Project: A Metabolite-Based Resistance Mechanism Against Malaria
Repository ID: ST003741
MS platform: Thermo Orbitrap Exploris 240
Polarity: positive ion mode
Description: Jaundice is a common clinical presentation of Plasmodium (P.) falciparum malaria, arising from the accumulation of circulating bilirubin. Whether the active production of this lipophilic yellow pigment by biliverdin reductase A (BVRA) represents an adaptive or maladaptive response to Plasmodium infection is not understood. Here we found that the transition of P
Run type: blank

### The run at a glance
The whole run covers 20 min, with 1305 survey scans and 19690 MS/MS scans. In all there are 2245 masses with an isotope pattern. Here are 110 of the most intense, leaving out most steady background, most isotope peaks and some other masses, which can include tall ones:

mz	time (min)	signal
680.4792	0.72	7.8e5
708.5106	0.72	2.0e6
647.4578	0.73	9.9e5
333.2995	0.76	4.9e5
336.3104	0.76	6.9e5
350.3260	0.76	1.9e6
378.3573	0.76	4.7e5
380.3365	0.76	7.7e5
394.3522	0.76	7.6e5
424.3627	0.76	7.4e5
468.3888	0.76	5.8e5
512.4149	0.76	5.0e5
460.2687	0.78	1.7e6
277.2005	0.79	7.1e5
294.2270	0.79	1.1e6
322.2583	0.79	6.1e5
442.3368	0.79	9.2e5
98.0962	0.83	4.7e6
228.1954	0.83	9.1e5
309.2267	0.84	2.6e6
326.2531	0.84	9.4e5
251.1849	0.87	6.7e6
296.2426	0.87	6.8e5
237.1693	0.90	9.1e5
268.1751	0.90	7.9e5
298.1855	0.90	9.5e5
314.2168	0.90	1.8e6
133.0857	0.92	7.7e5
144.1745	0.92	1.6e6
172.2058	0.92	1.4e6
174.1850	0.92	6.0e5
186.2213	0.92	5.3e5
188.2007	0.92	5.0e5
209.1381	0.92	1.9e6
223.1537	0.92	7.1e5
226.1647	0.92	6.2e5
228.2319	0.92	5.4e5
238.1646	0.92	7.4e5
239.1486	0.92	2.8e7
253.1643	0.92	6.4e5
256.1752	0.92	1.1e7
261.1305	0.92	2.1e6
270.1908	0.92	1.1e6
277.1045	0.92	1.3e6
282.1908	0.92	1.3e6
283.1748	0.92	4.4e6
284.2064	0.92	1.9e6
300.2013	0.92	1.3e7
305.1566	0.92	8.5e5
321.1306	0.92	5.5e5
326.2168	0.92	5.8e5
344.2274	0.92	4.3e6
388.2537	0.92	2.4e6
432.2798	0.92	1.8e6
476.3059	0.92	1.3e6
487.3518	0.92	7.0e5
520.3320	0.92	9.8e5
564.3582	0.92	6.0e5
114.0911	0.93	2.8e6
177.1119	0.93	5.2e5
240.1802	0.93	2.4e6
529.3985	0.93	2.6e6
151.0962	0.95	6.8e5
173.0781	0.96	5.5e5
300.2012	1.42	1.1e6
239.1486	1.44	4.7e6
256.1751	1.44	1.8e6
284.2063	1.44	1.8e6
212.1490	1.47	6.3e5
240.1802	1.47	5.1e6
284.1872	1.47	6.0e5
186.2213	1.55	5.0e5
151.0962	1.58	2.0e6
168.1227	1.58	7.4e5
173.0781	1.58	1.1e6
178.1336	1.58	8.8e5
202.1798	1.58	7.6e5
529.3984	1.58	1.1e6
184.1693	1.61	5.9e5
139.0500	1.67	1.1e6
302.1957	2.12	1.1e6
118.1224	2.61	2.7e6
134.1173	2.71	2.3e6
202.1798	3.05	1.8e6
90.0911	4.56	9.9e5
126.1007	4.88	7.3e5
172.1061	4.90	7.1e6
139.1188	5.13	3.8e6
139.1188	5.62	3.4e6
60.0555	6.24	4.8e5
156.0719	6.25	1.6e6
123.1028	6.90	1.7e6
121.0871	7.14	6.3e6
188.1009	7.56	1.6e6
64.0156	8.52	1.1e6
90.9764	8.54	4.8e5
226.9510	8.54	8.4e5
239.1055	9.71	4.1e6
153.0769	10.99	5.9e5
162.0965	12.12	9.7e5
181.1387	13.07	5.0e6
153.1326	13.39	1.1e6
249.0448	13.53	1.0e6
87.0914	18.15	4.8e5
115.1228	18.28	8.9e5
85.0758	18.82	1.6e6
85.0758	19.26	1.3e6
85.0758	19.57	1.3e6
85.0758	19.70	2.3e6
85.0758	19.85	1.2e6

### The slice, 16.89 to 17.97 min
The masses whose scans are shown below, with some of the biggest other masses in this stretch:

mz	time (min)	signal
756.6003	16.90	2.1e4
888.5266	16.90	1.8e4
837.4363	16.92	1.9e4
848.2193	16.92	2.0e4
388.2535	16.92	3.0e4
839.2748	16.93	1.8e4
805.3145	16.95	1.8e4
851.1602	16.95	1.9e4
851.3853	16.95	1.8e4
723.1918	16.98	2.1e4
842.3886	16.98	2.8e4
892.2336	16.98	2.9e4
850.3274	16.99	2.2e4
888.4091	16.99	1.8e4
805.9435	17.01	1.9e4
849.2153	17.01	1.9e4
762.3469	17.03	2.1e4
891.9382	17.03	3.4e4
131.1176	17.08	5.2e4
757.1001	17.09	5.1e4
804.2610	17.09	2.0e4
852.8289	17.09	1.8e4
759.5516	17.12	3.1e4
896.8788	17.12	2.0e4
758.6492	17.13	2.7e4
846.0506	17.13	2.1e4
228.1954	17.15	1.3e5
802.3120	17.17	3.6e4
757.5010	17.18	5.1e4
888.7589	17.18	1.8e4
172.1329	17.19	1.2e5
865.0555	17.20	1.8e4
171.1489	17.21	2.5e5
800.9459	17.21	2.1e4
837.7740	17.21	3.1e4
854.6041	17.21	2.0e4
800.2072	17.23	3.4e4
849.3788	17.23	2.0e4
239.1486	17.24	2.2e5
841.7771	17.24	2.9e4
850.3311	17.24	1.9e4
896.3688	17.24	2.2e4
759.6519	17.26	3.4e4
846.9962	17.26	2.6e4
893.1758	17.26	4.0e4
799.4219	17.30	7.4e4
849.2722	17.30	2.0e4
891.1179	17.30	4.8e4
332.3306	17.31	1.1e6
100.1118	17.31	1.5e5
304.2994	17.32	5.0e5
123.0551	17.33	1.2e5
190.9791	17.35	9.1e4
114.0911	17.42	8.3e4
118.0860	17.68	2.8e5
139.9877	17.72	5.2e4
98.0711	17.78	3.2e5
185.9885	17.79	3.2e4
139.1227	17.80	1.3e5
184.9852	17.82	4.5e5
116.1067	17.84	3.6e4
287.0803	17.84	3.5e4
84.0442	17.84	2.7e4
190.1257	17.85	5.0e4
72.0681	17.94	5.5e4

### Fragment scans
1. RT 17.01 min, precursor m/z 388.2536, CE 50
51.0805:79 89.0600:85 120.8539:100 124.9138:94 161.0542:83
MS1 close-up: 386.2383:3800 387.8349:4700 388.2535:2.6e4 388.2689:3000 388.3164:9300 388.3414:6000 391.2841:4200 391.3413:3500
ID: Best ion formula, uncertain: C16H38NO9+. Some main peaks are unassigned, so the spectrum may be mixed.

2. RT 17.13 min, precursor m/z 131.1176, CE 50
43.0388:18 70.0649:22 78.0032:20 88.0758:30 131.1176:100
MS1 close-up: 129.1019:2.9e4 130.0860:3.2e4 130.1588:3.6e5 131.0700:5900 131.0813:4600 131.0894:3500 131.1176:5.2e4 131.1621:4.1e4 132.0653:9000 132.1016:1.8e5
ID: Composition C6H15N2O+; not identified further.
Fragment ions: m/z 70.0649 C4H8N+ (C2H7NO lost) | m/z 88.0758 C4H10NO+ (C2H5N lost) | m/z 131.1176 precursor

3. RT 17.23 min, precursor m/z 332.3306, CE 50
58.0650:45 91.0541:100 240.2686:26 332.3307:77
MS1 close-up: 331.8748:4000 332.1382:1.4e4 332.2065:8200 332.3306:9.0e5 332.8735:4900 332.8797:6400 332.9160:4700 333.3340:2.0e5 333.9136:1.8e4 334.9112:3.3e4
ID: [M]+ of C23H42N: Benzyl-dimethyl-tetradecylammonium, CCCCCCCCCCCCCC[N+](C)(C)Cc1ccccc1, or an isomer much like it. Likely class: Benzene and substituted derivatives.
Fragment ions: m/z 58.0650 C3H8N+ | m/z 91.0541 C7H7+ | m/z 240.2686 C16H34N+ (C7H8 lost) | m/z 332.3307 precursor

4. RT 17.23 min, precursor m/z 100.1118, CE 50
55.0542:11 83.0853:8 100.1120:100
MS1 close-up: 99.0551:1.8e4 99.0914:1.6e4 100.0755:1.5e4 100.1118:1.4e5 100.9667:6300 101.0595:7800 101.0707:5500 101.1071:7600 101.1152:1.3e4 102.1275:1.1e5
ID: Composition C6H14N+; not identified further.
Fragment ions: m/z 55.0542 C4H7+ (C2H7N lost) | m/z 83.0853 C6H11+ (NH3 lost) | m/z 100.1120 precursor

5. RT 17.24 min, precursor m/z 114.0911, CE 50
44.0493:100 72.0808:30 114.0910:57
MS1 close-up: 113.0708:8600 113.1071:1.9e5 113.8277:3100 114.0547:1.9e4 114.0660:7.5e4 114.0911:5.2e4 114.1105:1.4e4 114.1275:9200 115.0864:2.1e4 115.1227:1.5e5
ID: Composition C6H12NO+; not identified further.
Fragment ions: m/z 44.0493 C2H6N+ (C4H6O lost) | m/z 72.0808 C4H10N+ (C2H2O lost) | m/z 114.0910 precursor

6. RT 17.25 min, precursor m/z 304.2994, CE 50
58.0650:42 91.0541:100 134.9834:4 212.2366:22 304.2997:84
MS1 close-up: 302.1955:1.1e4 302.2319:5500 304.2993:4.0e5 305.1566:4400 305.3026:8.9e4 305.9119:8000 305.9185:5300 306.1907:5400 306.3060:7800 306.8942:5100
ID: [M]+ of C21H38N: Benzododecinium, CCCCCCCCCCCC[N+](C)(C)Cc1ccccc1, or an isomer much like it. Likely class: Benzene and substituted derivatives.
Fragment ions: m/z 58.0650 C3H8N+ | m/z 91.0541 C7H7+ | m/z 212.2366 C14H30N+ (C7H8 lost) | m/z 304.2997 precursor

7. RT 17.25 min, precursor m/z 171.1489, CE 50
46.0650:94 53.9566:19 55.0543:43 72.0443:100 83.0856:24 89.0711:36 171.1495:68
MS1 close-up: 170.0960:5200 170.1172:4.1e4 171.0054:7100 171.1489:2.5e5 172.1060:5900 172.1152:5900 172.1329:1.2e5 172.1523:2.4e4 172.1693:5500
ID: C9H18N2O, seen as [M+H]+; assigned to 3-Cyclohexyl-1,1-dimethylurea, CN(C)C(=O)NC1CCCCC1. Likely class: Organic carbonic acids and derivatives.
Fragment ions: m/z 46.0650 C2H8N+ | m/z 55.0543 C4H7+ | m/z 72.0443 C3H6NO+ (C6H13N lost) | m/z 83.0856 C6H11+ from *C1CCCCC1 | m/z 89.0711 C3H9N2O+ (C6H10 lost) | m/z 171.1495 precursor
Ranked candidates for C9H18N2O [M+H]+: 3-Cyclohexyl-1,1-dimethylurea, CN(C)C(=O)NC1CCCCC1, p=0.92 | not listed, p=0.08

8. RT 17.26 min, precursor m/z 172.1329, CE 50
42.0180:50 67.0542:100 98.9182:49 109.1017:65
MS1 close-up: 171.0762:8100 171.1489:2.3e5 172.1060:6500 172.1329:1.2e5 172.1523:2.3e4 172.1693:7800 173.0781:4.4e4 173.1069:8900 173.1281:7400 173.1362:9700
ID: Composition C9H18NO2+; not identified further.
Fragment ions: m/z 67.0542 C5H7+ | m/z 109.1017 C8H13+ (CH5NO2 lost)

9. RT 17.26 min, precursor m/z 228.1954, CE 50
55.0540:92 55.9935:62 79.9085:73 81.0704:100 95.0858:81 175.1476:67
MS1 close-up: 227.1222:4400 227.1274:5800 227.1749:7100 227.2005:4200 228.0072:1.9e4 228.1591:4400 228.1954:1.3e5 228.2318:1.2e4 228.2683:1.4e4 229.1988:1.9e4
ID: Composition C13H26NO2+; not identified further.
Fragment ions: m/z 55.0540 C4H7+ | m/z 81.0704 C6H9+ | m/z 95.0858 C7H11+ | m/z 175.1476 C13H19+ (2 H2O + NH3 lost)

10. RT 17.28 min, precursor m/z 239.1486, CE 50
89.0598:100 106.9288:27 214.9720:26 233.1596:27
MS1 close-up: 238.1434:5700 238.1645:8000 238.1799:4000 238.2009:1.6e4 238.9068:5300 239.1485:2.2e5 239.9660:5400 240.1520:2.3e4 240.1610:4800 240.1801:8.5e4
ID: Composition C10H23O6+; not identified further.
Fragment ions: m/z 89.0598 C4H9O2+
Ranked candidates for C10H22O6 [M+H]+: pentaethylene glycol, OCCOCCOCCOCCOCCO, p=0.30 | not listed, p=0.70

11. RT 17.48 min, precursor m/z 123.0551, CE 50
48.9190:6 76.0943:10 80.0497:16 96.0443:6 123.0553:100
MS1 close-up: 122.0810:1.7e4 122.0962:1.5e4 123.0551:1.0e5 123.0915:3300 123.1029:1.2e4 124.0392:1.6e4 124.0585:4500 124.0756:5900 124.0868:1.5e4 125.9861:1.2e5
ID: Likely formula C6H6N2O ([M+H]+, ion C6H7N2O+).
Fragment ions: m/z 80.0497 C5H6N+ (HNCO lost) | m/z 96.0443 C5H6NO+ (HCN lost) | m/z 123.0553 precursor

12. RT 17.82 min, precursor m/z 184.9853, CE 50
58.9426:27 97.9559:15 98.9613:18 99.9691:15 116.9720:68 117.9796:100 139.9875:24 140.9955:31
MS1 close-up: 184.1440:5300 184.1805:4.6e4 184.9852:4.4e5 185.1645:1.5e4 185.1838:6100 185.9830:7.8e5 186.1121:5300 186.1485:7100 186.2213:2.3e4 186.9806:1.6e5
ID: Likely inorganic or metal-containing ion.

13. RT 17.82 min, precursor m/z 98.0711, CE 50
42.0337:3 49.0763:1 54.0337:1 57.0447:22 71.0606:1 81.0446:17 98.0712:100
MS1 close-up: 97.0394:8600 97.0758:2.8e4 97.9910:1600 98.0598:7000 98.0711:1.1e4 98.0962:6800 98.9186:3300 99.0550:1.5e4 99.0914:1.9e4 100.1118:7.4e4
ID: Composition C4H8N3+; not identified further.
Fragment ions: m/z 42.0337 C2H4N+ (C2H4N2 lost) | m/z 54.0337 C3H4N+ (CH4N2 lost) | m/z 57.0447 C2H5N2+ (C2H3N lost) | m/z 71.0606 C3H7N2+ (HCN lost) | m/z 81.0446 C4H5N2+ (NH3 lost) | m/z 98.0712 precursor

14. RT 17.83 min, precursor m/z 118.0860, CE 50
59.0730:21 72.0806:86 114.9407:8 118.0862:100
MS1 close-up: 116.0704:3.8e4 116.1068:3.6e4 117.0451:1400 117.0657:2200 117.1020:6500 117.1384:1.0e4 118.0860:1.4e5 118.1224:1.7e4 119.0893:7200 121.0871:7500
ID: Composition C5H12NO2+; not identified further. Likely class: Carboxylic acids and derivatives.
Fragment ions: m/z 72.0806 C4H10N+ (CH2O2 lost) | m/z 118.0862 precursor

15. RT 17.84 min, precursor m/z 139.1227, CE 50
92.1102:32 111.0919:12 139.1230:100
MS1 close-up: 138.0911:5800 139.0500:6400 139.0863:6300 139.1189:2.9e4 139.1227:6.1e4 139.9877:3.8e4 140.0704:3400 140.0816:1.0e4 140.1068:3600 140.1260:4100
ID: Composition C8H15N2+; not identified further. A better scan would help confirm this.

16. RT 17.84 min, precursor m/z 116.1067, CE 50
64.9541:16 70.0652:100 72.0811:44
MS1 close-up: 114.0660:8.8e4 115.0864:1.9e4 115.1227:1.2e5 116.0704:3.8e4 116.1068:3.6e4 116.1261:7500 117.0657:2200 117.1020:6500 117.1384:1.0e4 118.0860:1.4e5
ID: Composition C6H14NO+; not identified further.
Fragment ions: m/z 70.0652 C4H8N+ (C2H6O lost) | m/z 72.0811 C4H10N+ (C2H4O lost)

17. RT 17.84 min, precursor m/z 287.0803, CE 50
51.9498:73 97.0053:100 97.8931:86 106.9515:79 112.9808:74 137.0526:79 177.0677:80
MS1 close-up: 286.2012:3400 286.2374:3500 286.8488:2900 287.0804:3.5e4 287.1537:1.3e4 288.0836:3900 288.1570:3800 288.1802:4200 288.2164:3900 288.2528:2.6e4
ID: Best ion formula, uncertain: C9H21O6P2+. A better scan would help confirm this.

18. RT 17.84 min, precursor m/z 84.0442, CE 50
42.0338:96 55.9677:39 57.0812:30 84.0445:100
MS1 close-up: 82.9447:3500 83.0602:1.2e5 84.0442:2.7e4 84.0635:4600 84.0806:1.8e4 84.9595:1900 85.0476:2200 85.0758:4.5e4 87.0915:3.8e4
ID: Composition C4H6NO+; not identified further. Possibly formed in the source.
Fragment ions: m/z 42.0338 C2H4N+ (C2H2O lost) | m/z 84.0445 precursor

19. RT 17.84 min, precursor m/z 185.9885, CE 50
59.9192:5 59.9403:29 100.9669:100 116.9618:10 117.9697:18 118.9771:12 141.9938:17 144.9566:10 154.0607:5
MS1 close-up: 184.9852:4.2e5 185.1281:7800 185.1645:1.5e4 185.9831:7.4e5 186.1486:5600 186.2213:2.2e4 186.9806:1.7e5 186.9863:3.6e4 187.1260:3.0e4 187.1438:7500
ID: Likely inorganic or metal-containing ion. The spectrum may be mixed.

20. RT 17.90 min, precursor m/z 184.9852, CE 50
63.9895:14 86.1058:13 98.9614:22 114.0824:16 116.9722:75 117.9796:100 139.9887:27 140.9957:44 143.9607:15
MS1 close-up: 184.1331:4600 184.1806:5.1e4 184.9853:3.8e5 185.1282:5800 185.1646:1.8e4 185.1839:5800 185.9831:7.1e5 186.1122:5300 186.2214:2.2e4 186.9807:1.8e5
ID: Likely inorganic or metal-containing ion.

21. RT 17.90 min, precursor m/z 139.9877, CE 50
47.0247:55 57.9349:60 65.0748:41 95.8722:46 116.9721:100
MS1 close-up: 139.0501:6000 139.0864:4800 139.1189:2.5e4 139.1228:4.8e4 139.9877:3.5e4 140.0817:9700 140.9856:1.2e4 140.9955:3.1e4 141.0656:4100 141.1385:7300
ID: Likely inorganic or metal-containing ion.

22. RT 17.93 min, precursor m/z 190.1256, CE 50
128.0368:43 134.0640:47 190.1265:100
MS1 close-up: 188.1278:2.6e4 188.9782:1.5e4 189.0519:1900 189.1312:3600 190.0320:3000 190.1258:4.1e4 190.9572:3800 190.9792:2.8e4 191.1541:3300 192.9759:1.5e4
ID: Likely formula C9H19NOS ([M+H]+, ion C9H20NOS+). A better scan would help confirm this.
Fragment ions: m/z 134.0640 C5H12NOS+ (C4H8 lost) | m/z 190.1265 precursor

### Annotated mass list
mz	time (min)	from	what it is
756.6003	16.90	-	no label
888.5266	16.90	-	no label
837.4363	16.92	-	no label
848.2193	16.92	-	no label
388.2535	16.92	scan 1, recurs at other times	tentatively C16H38NO9+ (the spectrum may be mixed) (perhaps background, or a peak's tail)
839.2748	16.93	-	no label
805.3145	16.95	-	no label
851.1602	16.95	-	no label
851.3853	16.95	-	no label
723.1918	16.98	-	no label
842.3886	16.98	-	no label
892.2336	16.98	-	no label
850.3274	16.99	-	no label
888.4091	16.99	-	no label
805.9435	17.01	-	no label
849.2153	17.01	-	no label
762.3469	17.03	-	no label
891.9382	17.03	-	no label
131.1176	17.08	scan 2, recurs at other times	C6H15N2O+ (perhaps background, or a peak's tail)
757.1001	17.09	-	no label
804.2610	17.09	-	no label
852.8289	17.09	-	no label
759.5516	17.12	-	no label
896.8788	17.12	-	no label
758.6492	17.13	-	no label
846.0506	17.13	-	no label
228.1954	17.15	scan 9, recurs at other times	C13H26NO2+ (perhaps background, or a peak's tail)
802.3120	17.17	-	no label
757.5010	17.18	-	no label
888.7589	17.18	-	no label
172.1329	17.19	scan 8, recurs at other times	C9H18NO2+ (perhaps background, or a peak's tail)
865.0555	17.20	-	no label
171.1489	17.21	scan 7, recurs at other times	3-Cyclohexyl-1,1-dimethylurea, C9H18N2O [M+H]+ (perhaps background, or a peak's tail)
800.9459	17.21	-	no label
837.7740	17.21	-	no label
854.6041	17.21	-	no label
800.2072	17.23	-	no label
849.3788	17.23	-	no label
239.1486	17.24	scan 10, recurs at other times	C10H23O6+ (perhaps background, or a peak's tail)
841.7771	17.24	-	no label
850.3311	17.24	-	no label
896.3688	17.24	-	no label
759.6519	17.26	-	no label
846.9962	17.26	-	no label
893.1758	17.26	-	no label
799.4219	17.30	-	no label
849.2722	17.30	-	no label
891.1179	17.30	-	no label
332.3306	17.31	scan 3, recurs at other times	Benzyl-dimethyl-tetradecylammonium or an isomer, C23H42N [M]+, usually a lab contaminant (perhaps background, or a peak's tail)
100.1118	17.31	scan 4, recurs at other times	C6H14N+ (perhaps background, or a peak's tail)
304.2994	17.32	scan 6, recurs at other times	Benzododecinium or an isomer, C21H38N [M]+, usually a lab contaminant (perhaps background, or a peak's tail)
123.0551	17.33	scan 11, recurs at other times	probably C6H6N2O [M+H]+ (perhaps background, or a peak's tail)
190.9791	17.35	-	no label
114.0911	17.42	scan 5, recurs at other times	C6H12NO+ (perhaps background, or a peak's tail)
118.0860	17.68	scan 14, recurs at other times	C5H12NO2+ (perhaps background, or a peak's tail)
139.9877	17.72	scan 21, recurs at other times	probably an inorganic or metal-containing ion (perhaps background, or a peak's tail)
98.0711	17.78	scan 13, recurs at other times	C4H8N3+ (perhaps background, or a peak's tail)
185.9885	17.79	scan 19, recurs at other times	probably an inorganic or metal-containing ion (perhaps background, or a peak's tail)
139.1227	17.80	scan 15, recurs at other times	probably C8H15N2+ (perhaps background, or a peak's tail)
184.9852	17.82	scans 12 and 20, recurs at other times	probably an inorganic or metal-containing ion (perhaps background, or a peak's tail)
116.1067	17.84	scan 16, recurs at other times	C6H14NO+ (perhaps background, or a peak's tail)
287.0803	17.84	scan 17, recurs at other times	tentatively C9H21O6P2+ (perhaps background, or a peak's tail)
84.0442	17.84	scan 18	probably C4H6NO+
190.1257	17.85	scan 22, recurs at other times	probably C9H19NOS [M+H]+ (perhaps background, or a peak's tail)
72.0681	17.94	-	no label